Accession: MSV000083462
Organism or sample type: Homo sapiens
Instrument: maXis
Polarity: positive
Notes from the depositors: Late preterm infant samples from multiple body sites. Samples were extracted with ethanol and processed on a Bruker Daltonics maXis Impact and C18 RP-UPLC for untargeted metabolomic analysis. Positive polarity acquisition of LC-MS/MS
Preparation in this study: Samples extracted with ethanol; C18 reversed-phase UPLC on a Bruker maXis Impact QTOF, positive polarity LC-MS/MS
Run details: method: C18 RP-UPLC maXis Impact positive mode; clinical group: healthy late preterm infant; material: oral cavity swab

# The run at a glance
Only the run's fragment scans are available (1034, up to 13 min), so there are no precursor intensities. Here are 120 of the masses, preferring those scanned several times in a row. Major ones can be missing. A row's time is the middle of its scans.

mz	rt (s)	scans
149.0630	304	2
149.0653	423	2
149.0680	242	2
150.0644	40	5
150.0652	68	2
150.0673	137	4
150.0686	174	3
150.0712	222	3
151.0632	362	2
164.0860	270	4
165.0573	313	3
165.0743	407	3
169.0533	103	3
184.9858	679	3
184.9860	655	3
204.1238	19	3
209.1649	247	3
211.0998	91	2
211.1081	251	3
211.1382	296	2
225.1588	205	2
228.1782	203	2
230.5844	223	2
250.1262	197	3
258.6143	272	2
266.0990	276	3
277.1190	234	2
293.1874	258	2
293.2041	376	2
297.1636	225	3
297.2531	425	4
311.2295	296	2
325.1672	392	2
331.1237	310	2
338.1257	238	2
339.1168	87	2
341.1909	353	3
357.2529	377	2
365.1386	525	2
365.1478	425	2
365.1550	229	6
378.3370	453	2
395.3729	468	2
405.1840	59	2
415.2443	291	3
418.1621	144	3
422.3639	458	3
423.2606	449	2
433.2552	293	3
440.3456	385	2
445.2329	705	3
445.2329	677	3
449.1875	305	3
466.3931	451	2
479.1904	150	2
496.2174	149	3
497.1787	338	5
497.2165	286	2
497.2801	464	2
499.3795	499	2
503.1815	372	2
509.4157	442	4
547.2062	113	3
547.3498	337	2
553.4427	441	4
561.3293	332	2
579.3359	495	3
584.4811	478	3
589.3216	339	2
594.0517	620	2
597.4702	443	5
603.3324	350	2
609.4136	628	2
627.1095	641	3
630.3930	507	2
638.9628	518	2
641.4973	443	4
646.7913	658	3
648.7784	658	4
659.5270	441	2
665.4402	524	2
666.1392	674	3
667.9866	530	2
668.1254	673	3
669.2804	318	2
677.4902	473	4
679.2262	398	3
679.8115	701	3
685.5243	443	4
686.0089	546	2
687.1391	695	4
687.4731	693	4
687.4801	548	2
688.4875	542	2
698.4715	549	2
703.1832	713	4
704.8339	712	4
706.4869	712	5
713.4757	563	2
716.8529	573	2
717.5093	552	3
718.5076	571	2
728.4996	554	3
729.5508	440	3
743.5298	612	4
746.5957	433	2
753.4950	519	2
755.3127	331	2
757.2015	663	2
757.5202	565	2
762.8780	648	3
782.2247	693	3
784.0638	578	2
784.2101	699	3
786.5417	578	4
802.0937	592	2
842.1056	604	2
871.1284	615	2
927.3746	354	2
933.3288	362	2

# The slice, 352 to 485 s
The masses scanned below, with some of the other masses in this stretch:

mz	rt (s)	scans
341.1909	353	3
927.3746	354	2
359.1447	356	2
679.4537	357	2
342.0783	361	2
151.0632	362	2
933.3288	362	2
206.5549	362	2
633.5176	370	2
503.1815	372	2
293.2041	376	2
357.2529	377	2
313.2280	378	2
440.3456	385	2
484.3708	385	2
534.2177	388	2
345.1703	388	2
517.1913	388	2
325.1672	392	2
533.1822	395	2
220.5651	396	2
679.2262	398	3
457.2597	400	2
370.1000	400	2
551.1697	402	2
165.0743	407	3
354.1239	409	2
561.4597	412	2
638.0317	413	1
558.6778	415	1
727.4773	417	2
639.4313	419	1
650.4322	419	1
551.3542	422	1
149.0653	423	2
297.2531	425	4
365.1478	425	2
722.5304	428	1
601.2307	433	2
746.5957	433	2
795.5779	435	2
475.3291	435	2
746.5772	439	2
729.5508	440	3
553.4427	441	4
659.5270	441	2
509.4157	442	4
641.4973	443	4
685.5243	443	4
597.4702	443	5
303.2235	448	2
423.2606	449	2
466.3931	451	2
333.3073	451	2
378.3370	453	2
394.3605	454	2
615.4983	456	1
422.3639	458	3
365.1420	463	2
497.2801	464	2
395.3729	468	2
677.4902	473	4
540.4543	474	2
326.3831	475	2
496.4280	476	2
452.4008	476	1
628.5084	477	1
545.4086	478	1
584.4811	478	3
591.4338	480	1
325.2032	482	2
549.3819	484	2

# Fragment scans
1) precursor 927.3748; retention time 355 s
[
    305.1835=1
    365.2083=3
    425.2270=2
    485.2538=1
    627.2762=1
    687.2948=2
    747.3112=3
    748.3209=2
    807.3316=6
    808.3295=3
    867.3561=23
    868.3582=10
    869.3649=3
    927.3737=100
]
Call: Losses from the precursor: C2H4O2 to 867.3561, C6H12O6 to 747.3112.

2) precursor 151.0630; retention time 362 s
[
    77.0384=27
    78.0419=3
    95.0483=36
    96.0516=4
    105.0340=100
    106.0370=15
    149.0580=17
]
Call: Ion C6H7N4O+, likely [M+H]+ of C6H6N4O; structure open. This scan alone may not settle the call. Confidence 0.80.

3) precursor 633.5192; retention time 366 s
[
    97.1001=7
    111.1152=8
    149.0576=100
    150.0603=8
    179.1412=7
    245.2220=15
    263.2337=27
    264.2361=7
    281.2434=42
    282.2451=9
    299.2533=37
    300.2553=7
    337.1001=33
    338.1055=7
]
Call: Low-mass fragments fit 111.1152 C8H15+, 97.1001 C7H13+.

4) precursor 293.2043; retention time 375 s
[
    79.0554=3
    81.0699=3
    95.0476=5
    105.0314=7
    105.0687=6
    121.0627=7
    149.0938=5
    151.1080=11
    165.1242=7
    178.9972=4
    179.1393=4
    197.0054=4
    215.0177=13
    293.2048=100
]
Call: Low-mass fragments fit 79.0554 C6H7+.

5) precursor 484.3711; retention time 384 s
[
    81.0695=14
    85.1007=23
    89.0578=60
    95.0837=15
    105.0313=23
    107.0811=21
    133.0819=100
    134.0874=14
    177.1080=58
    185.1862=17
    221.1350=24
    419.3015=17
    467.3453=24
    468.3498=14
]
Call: Losses from the precursor: NH3 to 467.3453. Low-mass fragments fit 85.1007 C6H13+.

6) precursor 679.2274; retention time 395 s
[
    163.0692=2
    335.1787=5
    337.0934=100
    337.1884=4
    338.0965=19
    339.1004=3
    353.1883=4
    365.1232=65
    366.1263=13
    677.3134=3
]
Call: Formula candidates: C32H39O16+, score 0.35.

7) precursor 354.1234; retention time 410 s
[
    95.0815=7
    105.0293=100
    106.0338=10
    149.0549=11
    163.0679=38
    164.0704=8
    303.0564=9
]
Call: Unknown.

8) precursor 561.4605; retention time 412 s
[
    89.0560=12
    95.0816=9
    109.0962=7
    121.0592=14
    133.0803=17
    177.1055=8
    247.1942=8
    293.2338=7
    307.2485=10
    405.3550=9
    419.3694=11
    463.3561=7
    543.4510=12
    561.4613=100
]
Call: Losses from the precursor: H2O to 543.4510.

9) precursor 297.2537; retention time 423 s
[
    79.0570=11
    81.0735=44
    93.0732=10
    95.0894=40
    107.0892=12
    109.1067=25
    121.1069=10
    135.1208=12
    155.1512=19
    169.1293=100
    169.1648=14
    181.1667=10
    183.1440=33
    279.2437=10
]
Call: Losses from the precursor: H2O to 279.2437.

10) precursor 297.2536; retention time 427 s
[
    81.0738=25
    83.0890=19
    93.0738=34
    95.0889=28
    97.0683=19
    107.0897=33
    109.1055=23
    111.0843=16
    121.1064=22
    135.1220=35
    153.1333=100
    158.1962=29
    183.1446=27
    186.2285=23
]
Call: Not annotated.

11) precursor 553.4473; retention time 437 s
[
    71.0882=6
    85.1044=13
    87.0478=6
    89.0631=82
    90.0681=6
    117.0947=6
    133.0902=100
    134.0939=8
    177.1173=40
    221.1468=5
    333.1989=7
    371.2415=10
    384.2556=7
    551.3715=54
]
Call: Ion formula probably C28H61N2O8+. Another ion of the same compound would help confirm this. Some main peaks are unassigned, so the spectrum may be mixed.

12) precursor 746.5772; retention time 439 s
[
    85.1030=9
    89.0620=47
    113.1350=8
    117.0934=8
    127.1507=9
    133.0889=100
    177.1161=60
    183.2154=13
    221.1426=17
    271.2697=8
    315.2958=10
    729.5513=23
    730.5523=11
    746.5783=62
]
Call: Losses from the precursor: NH3 to 729.5513. Low-mass fragments fit 85.1030 C6H13+.

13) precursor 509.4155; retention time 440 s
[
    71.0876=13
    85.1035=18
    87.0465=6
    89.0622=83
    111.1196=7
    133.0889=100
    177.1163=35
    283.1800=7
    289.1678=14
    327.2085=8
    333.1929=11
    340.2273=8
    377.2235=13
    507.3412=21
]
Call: Low-mass fragments fit 71.0876 C5H11+.

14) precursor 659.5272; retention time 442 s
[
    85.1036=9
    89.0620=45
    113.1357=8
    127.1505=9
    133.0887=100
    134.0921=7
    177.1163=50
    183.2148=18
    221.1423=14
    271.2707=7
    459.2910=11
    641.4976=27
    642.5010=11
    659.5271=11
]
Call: Ion formula probably C39H72NaO6+. This spectrum alone may not be enough to confirm it. Some main peaks are unassigned, so the spectrum may be mixed.

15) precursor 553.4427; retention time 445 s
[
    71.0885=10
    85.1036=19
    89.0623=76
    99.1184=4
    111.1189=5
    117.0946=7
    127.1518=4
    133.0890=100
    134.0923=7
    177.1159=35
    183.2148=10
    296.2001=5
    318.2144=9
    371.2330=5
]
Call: Ion formula probably C28H61N2O8+. Another ion of the same compound would help confirm this. Confidence 0.88.
Peak assignments: 99.1184: C7H15+ | 111.1189: C8H15+ | 296.2001: C20H26NO+

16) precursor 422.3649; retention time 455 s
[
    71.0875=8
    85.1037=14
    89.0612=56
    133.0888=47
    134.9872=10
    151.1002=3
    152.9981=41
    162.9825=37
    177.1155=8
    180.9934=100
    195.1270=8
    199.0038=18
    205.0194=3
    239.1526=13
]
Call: Low-mass fragments fit 89.0612 C4H9O2+, 71.0875 C5H11+. Possible markers: 89.0612 (polyethylene glycol unit).

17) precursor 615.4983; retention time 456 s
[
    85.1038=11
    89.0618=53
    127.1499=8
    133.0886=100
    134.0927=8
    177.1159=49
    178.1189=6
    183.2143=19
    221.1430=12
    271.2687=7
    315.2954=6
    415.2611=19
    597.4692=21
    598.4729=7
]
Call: Ion formula probably C37H68NaO5+. This spectrum alone may not be enough to confirm it. Some main peaks are unassigned, so the spectrum may be mixed.

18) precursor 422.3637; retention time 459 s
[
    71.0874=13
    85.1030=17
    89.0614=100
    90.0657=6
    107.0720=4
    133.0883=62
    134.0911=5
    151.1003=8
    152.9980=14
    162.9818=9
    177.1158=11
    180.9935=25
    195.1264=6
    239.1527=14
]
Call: Low-mass fragments fit 89.0614 C4H9O2+, 85.1030 C6H13+, 71.0874 C5H11+. Possible markers: 89.0614 (polyethylene glycol unit).

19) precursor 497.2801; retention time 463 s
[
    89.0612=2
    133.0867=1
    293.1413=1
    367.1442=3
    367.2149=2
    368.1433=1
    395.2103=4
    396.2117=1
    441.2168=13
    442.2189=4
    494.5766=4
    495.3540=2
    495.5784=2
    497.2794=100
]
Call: Losses from the precursor: C4H8 to 441.2168. Low-mass fragments fit 89.0612 C4H9O2+. Possible markers: 89.0612 (polyethylene glycol unit).

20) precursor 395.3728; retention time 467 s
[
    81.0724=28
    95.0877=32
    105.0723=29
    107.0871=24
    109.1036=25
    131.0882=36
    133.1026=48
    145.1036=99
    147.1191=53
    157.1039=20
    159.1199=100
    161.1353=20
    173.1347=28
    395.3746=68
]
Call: Low-mass fragments fit 107.0871 C8H11+.

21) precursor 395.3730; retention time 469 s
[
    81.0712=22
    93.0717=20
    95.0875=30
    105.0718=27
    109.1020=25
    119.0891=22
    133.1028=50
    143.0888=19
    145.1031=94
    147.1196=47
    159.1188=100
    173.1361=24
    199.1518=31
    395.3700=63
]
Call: Low-mass fragments fit 109.1020 C8H13+, 95.0875 C7H11+, 93.0717 C7H9+, 81.0712 C6H9+.

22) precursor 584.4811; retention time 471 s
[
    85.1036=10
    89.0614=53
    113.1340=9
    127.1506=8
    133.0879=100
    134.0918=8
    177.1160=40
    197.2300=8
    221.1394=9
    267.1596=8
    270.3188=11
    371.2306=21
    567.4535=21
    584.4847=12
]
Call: Ion formula probably C30H66NO9+. This scan alone may not settle the call. Confidence 0.55.
Peak assignments: 89.0614: C4H9O2+ | 113.1340: C8H17+ | 133.0879: C6H13O3+ | 221.1394: C10H21O5+ | 267.1596: C15H23O4+ | 270.3188: C18H40N+ | 371.2306: C16H35O9+ | 567.4535: C30H63O9+

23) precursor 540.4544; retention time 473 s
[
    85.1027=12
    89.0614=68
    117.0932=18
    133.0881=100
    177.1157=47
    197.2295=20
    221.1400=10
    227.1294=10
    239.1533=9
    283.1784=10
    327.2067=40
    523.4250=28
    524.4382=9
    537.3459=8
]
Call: Ion formula probably C28H62NO8+. This scan alone may not settle the call. Confidence 0.74.
Peak assignments: 85.1027: C6H13+ | 227.1294: C12H19O4+ | 523.4250: C28H59O8+

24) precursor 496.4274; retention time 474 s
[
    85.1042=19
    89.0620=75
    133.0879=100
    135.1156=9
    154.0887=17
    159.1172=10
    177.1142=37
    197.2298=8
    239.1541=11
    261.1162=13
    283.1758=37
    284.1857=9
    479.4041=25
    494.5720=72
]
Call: Ion formula probably C26H58NO7+. This scan alone may not settle the call.

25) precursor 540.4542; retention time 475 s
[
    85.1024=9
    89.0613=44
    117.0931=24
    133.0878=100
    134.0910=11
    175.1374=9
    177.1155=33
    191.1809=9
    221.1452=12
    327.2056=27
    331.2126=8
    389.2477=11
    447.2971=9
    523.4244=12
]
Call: Ion formula probably C28H62NO8+. This scan alone may not settle the call. Confidence 0.73.
Peak assignments: 85.1024: C6H13+ | 117.0931: C6H13O2+ | 191.1809: C14H23+ | 327.2056: C14H31O8+ | 523.4244: C28H59O8+

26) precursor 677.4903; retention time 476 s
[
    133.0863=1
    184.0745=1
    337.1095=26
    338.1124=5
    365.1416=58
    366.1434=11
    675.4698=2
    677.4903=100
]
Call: Ion formula probably C34H70NaO11+. Another ion of the same compound would help confirm this. Confidence 0.53.

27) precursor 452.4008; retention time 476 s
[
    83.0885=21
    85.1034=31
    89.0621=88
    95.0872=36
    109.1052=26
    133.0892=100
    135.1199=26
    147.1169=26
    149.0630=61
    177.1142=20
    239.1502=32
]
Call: Ion formula probably C24H54NO6+. This scan alone may not settle the call.

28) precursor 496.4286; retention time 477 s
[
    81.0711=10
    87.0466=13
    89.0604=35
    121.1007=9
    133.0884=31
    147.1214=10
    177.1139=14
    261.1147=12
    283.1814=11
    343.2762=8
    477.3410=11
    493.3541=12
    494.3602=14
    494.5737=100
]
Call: Low-mass fragments fit 89.0604 C4H9O2+, 81.0711 C6H9+. Possible markers: 89.0604 (polyethylene glycol unit).

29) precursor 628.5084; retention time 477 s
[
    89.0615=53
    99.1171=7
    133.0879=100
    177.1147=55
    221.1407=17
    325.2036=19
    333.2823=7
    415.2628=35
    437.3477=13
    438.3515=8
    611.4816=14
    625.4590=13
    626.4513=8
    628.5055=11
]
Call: Losses from the precursor: NH3 to 611.4816. Low-mass fragments fit 99.1171 C7H15+, 89.0615 C4H9O2+. Possible markers: 89.0615 (polyethylene glycol unit).

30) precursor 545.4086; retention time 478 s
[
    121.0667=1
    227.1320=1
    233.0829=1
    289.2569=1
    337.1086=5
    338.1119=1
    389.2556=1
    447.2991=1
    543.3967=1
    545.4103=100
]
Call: Ion formula probably C28H58NaO8+. Another ion of the same compound would help confirm this.

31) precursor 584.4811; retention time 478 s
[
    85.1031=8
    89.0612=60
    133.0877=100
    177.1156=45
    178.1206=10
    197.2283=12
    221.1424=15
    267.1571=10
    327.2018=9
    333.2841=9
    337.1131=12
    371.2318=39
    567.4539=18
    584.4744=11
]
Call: Ion formula probably C30H66NO9+. This scan alone may not settle the call. Confidence 0.58.
Peak assignments: 85.1031: C6H13+ | 89.0612: C4H9O2+ | 133.0877: C6H13O3+ | 197.2283: C14H29+ | 267.1571: C15H23O4+ | 327.2018: C14H31O8+ | 371.2318: C16H35O9+ | 567.4539: C30H63O9+ | 584.4744: C30H66NO9+ precursor

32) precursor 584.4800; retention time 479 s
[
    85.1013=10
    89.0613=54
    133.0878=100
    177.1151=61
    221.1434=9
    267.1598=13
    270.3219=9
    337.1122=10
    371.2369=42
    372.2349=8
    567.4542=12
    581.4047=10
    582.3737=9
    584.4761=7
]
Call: Ion formula probably C30H66NO9+. This scan alone may not settle the call. Confidence 0.65.
Peak assignments: 85.1013: C6H13+ | 89.0613: C4H9O2+ | 133.0878: C6H13O3+ | 267.1598: C15H23O4+ | 567.4542: C30H63O9+ | 584.4761: C30H66NO9+ precursor

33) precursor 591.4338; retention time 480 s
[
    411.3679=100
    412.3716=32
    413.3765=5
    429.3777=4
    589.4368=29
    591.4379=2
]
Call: Ion formula probably C35H59O7+. This scan alone may not settle the call.

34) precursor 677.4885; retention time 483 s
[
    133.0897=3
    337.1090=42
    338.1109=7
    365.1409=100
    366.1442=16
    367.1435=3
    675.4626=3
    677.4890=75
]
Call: Ion formula probably C34H70NaO11+. Another ion of the same compound would help confirm this. Confidence 0.67.

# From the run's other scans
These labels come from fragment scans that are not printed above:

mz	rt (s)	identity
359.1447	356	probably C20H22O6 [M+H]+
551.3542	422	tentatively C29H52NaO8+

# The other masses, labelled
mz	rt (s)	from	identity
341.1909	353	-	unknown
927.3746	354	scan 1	unknown
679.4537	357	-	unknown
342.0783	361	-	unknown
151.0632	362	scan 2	probably C6H6N4O [M+H]+
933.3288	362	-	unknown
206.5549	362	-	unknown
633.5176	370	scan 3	unknown
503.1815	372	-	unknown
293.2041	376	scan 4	unknown
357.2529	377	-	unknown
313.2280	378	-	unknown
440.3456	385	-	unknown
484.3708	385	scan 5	unknown
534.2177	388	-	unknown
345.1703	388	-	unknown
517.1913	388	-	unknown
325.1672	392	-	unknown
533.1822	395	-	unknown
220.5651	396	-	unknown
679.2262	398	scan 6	unknown
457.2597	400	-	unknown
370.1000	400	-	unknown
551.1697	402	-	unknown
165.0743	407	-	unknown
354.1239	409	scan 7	unknown
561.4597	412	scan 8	unknown
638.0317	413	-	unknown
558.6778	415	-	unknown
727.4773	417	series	likely a PEG-type polymer or detergent, one of a series with steps of C2H4O
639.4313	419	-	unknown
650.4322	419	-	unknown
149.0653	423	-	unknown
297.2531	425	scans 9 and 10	unknown
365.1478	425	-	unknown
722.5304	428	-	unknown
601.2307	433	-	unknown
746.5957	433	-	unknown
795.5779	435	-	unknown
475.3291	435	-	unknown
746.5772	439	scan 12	unknown
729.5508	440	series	likely a PEG-type polymer or detergent, one of a series with steps of C2H4O
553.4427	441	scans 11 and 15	tentatively C28H61N2O8+ (the spectrum may be mixed)
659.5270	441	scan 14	tentatively C39H72NaO6+ (the spectrum may be mixed)
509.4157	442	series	likely a PEG-type polymer or detergent, one of a series with steps of C2H4O
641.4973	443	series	likely a PEG-type polymer or detergent, one of a series with steps of C2H4O
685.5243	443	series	likely a PEG-type polymer or detergent, one of a series with steps of C2H4O
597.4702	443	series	likely a PEG-type polymer or detergent, one of a series with steps of C2H4O
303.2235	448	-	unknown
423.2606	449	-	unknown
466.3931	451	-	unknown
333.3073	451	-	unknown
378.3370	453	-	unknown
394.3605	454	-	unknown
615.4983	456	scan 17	tentatively C37H68NaO5+ (the spectrum may be mixed)
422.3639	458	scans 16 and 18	unknown
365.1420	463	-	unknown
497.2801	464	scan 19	unknown
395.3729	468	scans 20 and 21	unknown
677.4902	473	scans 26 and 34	tentatively C34H70NaO11+
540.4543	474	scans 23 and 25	tentatively C28H62NO8+, in a PEG-type series, so probably a contaminant
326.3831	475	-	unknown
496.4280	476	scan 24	tentatively C26H58NO7+, in a PEG-type series, so probably a contaminant
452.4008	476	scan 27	tentatively C24H54NO6+, in a PEG-type series, so probably a contaminant
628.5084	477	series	likely a PEG-type polymer or detergent, one of a series with steps of C2H4O
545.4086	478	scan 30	tentatively C28H58NaO8+
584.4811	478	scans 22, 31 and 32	tentatively C30H66NO9+, in a PEG-type series, so probably a contaminant
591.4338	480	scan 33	tentatively C35H59O7+
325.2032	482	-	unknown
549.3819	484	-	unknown